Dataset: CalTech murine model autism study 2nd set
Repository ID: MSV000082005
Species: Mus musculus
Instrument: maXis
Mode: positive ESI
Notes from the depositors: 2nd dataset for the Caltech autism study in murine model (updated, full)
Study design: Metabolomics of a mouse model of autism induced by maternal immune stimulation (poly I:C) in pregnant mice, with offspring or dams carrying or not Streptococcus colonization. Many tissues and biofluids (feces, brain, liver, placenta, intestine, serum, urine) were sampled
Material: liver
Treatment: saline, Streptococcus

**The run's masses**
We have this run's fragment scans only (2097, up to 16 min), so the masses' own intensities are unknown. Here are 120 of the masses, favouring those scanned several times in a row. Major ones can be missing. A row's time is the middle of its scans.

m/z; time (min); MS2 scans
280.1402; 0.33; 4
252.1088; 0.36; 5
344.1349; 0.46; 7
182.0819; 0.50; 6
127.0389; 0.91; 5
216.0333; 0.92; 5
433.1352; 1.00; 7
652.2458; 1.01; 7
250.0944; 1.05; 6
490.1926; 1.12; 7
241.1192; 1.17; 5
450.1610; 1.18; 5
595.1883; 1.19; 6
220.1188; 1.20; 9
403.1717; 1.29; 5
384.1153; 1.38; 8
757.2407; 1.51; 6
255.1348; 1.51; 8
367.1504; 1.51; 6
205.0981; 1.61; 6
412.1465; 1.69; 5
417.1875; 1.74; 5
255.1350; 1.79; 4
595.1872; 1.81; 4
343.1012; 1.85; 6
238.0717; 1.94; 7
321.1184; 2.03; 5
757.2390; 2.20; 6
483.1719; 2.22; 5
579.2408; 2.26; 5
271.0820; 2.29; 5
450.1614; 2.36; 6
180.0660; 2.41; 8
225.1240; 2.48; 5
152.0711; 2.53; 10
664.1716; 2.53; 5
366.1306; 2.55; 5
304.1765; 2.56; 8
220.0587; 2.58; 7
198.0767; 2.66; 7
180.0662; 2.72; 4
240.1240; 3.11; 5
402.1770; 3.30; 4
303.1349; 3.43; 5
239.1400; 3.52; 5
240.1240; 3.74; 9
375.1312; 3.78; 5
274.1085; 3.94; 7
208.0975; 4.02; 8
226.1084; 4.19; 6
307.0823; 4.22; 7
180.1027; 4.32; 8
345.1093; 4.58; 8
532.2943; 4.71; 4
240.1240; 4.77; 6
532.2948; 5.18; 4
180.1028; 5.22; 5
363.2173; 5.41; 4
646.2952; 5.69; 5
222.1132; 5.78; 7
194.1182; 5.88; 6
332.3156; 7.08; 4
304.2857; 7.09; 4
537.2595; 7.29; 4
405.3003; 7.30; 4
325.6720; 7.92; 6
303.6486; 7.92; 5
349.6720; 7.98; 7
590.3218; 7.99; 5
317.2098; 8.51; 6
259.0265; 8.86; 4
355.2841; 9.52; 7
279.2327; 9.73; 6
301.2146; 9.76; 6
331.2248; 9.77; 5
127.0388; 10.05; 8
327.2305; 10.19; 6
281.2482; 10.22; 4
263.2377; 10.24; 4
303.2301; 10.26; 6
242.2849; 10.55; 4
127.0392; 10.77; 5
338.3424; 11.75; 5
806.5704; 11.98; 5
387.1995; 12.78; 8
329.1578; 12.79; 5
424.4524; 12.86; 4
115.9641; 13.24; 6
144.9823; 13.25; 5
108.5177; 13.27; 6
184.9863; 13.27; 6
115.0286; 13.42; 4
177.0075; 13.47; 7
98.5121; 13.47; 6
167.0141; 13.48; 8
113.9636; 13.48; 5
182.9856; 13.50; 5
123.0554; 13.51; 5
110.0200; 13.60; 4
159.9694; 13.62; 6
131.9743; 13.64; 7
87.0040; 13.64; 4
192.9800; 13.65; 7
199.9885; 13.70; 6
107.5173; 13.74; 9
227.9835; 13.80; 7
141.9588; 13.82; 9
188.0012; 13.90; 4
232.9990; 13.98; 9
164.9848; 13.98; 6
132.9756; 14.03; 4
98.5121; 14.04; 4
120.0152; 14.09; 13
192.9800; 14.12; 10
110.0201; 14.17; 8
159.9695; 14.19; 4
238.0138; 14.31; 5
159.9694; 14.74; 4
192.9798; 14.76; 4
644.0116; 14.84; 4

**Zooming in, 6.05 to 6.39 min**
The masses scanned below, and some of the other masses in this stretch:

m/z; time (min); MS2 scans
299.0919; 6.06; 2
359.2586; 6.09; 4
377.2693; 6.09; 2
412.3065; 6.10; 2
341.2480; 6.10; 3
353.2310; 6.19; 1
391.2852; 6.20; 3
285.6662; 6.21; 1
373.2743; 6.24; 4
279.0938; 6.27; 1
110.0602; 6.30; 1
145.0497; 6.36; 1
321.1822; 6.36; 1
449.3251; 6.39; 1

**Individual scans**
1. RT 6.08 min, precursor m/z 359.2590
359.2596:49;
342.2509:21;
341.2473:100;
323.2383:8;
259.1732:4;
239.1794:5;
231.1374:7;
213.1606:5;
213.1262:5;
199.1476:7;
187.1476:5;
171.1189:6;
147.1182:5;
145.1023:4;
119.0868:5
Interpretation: Composition C23H35O3+; not identified further. Estimated probability 1.00. Likely class: Steroids and steroid derivatives. Possibly formed in the source.
Fragment ions:
  359.2596: C23H35O3+ precursor
  341.2473: C23H33O2+
  323.2383: C23H31O+
  239.1794: C18H23+
  231.1374: C15H19O2+
  213.1262: C15H17O+
  199.1476: C15H19+
  187.1476: C14H19+
  147.1182: C11H15+
  145.1023: C11H13+
  119.0868: C9H11+

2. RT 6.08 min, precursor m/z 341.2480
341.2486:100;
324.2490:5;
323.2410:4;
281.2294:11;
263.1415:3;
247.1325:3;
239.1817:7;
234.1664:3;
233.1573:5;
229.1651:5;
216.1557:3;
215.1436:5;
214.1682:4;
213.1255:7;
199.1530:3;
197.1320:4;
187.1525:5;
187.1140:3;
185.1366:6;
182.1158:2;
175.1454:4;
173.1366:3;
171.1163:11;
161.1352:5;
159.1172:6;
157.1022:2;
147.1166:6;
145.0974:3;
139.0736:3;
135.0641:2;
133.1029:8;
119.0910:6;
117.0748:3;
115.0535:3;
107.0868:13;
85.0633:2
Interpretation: Composition C23H33O2+; not identified further.

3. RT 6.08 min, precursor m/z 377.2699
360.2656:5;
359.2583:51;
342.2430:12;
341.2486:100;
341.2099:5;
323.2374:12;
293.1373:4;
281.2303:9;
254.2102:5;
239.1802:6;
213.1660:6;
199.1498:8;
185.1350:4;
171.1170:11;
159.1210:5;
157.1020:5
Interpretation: Composition C23H37O4+; not identified further. Estimated probability 0.99. Likely class: Steroids and steroid derivatives. Possibly formed in the source.
Fragment ions:
  359.2583: C23H35O3+
  341.2486: C23H33O2+
  323.2374: C23H31O+
  213.1660: C16H21+
  199.1498: C15H19+
  171.1170: C13H15+
  157.1020: C12H13+

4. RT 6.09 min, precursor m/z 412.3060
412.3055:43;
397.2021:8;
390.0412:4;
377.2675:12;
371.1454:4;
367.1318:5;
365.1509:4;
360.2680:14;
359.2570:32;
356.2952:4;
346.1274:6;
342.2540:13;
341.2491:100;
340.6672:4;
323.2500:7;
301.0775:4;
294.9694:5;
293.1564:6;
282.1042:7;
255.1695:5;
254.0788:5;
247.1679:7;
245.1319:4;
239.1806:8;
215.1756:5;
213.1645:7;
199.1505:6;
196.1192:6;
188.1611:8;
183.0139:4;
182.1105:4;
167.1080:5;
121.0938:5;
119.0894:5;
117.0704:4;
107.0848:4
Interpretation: Composition C23H42NO5+; not identified further. Estimated probability 0.98.
Structure candidates for C23H38O5 [M+NH4]+, most likely first:
  Norcholic acid, CC(CC(=O)O)C1CCC2C3C(O)CC4CC(O)CCC4(C)C3CC(O)C12C 12%
  CC(CCC(=O)O)C1CCC2C1C(O)CC1C2C(O)CC2CC(O)CCC21C 7%
  CC12CCC(O)CC1CC(O)C1C2CC(O)C2(C)C(CCCC(=O)O)CCC12 7%
  CC(CCC(=O)O)C1C(O)CC2C1CCC1C2C(O)CC2CC(O)CCC21C 4%
  other 70%
Fragment ions:
  412.3055: C23H42NO5+ precursor
  377.2675: C23H37O4+
  360.2680: C23H36O3+•
  359.2570: C23H35O3+
  341.2491: C23H33O2+
  213.1645: C16H21+
  196.1192: C7H18NO5+
  167.1080: C10H15O2+
  117.0704: C9H9+
  107.0848: C8H11+

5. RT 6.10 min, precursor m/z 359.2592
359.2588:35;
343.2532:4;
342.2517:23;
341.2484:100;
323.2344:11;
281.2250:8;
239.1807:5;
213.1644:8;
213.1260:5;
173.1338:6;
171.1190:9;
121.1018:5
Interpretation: Composition C23H35O3+; not identified further. Estimated probability 1.00. Likely class: Steroids and steroid derivatives. Possibly formed in the source.
Fragment ions:
  359.2588: C23H35O3+ precursor
  341.2484: C23H33O2+
  281.2250: C21H29+
  239.1807: C18H23+
  213.1644: C16H21+
  173.1338: C13H17+
  121.1018: C9H13+

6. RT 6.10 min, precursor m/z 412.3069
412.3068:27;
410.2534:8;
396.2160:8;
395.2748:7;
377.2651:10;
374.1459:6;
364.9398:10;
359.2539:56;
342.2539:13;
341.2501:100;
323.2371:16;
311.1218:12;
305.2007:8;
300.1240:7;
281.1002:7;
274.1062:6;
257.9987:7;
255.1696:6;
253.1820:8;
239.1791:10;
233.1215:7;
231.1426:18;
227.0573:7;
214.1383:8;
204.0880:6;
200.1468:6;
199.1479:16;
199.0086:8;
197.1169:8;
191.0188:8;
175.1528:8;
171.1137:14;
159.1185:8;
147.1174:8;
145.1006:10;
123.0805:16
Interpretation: Tentatively Norcholic acid, CC(CC(=O)O)C1CCC2C3C(O)CC4CC(O)CCC4(C)C3CC(O)C12C or a related isomer (C23H38O5, [M+NH4]+). Estimated probability 0.58.
Structure candidates for C23H38O5 [M+NH4]+, most likely first:
  Norcholic acid, CC(CC(=O)O)C1CCC2C3C(O)CC4CC(O)CCC4(C)C3CC(O)C12C 21%
  CC(CCC(=O)O)C1CCC2C1C(O)CC1C2C(O)CC2CC(O)CCC21C 7%
  CC(CCC(=O)O)C1CCC2C3C(O)CC4CC(O)CCC4C3CC(O)C12C 4%
  CC12CCC(O)CC1CC(O)C1C2CC(O)C2(C)C(CCCC(=O)O)CCC12 4%
  other 64%
Fragment ions:
  412.3068: C23H42NO5+ precursor
  341.2501: C23H33O2+
  323.2371: C23H31O+
  253.1820: C15H25O3+
  204.0880: C8H14NO5+
  199.1479: C15H19+
  197.1169: C11H17O3+
  159.1185: C12H15+
  147.1174: C11H15+
  145.1006: C11H13+
  123.0805: C8H11O+

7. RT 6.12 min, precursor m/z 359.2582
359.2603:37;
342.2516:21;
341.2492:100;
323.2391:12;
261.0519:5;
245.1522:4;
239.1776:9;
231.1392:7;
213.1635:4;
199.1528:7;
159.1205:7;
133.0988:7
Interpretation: Appears at about the same time as scan 6, and the two masses fit one molecule, C23H38O5, as [M+NH4]+ there and [M+H-2H2O]+ here. That would make the ion C23H35O3+.
Fragment ions:
  359.2603: C23H35O3+ precursor
  341.2492: C23H33O2+
  323.2391: C23H31O+
  231.1392: C15H19O2+
  213.1635: C16H21+

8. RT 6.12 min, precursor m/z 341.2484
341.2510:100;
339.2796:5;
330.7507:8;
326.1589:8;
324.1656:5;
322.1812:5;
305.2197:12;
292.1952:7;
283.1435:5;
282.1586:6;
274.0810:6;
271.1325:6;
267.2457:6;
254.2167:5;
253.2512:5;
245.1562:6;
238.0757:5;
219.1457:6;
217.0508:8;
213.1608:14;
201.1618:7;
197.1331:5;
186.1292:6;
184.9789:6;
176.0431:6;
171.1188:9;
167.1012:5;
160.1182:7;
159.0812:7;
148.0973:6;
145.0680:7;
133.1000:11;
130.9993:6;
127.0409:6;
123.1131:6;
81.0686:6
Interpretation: Best ion formula, uncertain: C23H33O2+.

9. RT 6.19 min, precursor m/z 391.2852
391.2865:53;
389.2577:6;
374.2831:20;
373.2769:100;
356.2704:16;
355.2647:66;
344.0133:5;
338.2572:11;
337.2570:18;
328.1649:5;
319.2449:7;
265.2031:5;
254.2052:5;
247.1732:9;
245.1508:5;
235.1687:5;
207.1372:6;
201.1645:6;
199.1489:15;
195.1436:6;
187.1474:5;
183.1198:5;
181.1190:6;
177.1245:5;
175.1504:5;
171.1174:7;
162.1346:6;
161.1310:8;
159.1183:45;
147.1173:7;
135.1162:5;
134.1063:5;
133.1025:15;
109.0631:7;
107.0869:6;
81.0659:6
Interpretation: Composition C24H39O4+; not identified further. Estimated probability 0.99. Likely class: Steroids and steroid derivatives.
Fragment ions:
  391.2865: C24H39O4+ precursor
  373.2769: C24H37O3+
  355.2647: C24H35O2+
  319.2449: C24H31+
  235.1687: C15H23O2+
  207.1372: C13H19O2+
  201.1645: C15H21+
  199.1489: C15H19+
  187.1474: C14H19+
  171.1174: C13H15+
  159.1183: C12H15+
  147.1173: C11H15+
  135.1162: C10H15+
  133.1025: C10H13+
  107.0869: C8H11+

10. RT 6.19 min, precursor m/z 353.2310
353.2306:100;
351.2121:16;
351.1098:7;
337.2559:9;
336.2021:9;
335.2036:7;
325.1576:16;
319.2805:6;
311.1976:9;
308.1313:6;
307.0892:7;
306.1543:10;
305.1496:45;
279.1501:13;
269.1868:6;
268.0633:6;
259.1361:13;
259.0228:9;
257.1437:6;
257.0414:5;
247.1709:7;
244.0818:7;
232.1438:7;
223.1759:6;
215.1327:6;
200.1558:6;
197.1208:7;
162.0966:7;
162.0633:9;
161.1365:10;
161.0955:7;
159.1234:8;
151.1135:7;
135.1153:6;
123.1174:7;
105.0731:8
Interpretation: Low-mass fragments fit 159.1234 C6H15N4O+, 123.1174 C9H15+. Formula: undetermined. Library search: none.

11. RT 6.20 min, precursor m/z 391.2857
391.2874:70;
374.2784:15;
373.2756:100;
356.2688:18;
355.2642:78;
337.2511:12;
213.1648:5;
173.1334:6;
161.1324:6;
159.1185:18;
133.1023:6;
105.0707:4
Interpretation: Composition C24H39O4+; not identified further. Estimated probability 1.00. Likely class: Steroids and steroid derivatives.
Fragment ions:
  391.2874: C24H39O4+ precursor
  373.2756: C24H37O3+
  355.2642: C24H35O2+
  337.2511: C24H33O+
  213.1648: C16H21+
  173.1334: C13H17+
  161.1324: C12H17+
  133.1023: C10H13+
  105.0707: C8H9+

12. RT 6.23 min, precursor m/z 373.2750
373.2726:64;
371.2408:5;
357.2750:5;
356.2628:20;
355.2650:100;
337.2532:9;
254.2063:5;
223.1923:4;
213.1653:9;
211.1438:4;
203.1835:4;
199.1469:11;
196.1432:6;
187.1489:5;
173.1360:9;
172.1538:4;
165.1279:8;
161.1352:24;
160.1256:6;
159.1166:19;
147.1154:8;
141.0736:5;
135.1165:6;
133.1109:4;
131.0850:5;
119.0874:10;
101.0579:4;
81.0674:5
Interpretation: Composition C24H37O3+; not identified further. Estimated probability 0.99. Likely class: Steroids and steroid derivatives.
Fragment ions:
  373.2726: C24H37O3+ precursor
  355.2650: C24H35O2+
  337.2532: C24H33O+
  213.1653: C16H21+
  187.1489: C14H19+
  165.1279: C11H17O+
  159.1166: C12H15+
  135.1165: C10H15+
  131.0850: C10H11+

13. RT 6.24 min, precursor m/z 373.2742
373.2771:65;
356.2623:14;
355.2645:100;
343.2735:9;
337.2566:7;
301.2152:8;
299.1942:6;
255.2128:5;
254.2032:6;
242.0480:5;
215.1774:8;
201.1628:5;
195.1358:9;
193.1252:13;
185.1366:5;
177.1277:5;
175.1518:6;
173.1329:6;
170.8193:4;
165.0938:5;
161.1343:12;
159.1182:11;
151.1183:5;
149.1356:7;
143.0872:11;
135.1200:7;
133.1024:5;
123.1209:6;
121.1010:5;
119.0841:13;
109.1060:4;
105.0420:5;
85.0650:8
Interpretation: Composition C24H37O3+; not identified further. Estimated probability 1.00. Likely class: Steroids and steroid derivatives.
Fragment ions:
  373.2771: C24H37O3+ precursor
  355.2645: C24H35O2+
  301.2152: C20H29O2+
  255.2128: C19H27+
  201.1628: C15H21+
  177.1277: C12H17O+
  173.1329: C13H17+
  159.1182: C12H15+
  133.1024: C10H13+
  121.1010: C9H13+
  85.0650: C5H9O+

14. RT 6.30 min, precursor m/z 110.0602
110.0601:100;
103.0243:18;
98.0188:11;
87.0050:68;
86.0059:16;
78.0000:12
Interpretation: Best ion formula, uncertain: C6H8NO+. Some main peaks are unassigned, so the spectrum may be mixed.

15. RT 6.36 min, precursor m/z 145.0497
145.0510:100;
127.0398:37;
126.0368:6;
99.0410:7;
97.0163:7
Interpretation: Composition C6H9O4+; not identified further. Estimated probability 1.00.
Fragment ions:
  145.0510: C6H9O4+ precursor
  127.0398: C6H7O3+

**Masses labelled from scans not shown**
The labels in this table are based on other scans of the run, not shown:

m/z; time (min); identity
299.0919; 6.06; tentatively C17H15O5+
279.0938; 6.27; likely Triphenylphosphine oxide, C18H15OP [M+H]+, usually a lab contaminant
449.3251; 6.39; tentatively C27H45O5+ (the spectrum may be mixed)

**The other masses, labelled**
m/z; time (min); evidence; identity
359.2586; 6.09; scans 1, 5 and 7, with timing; probably [M+H-2H2O]+ of the molecule that gives 412.3065 (tentatively Norcholic acid or an isomer)
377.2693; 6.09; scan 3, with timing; probably [M+H-H2O]+ of the molecule that gives 412.3065 (tentatively Norcholic acid or an isomer)
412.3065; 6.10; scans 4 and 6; tentatively Norcholic acid or an isomer, C23H38O5 [M+NH4]+
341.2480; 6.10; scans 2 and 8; probably C23H33O2+
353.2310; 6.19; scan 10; not assigned
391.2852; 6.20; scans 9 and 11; C24H39O4+
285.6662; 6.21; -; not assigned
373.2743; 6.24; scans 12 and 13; C24H37O3+
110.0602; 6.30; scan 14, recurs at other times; tentatively C6H8NO+ (the spectrum may be mixed) (perhaps background, or a peak's tail)
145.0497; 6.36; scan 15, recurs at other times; C6H9O4+ (perhaps background, or a peak's tail)
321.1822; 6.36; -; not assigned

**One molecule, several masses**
- At 6.10 min, 3 masses probably come from one molecule, tentatively Norcholic acid or an isomer (C23H38O5): 412.3065 [M+NH4]+, 377.2693 [M+H-H2O]+ and 359.2586 [M+H-2H2O]+.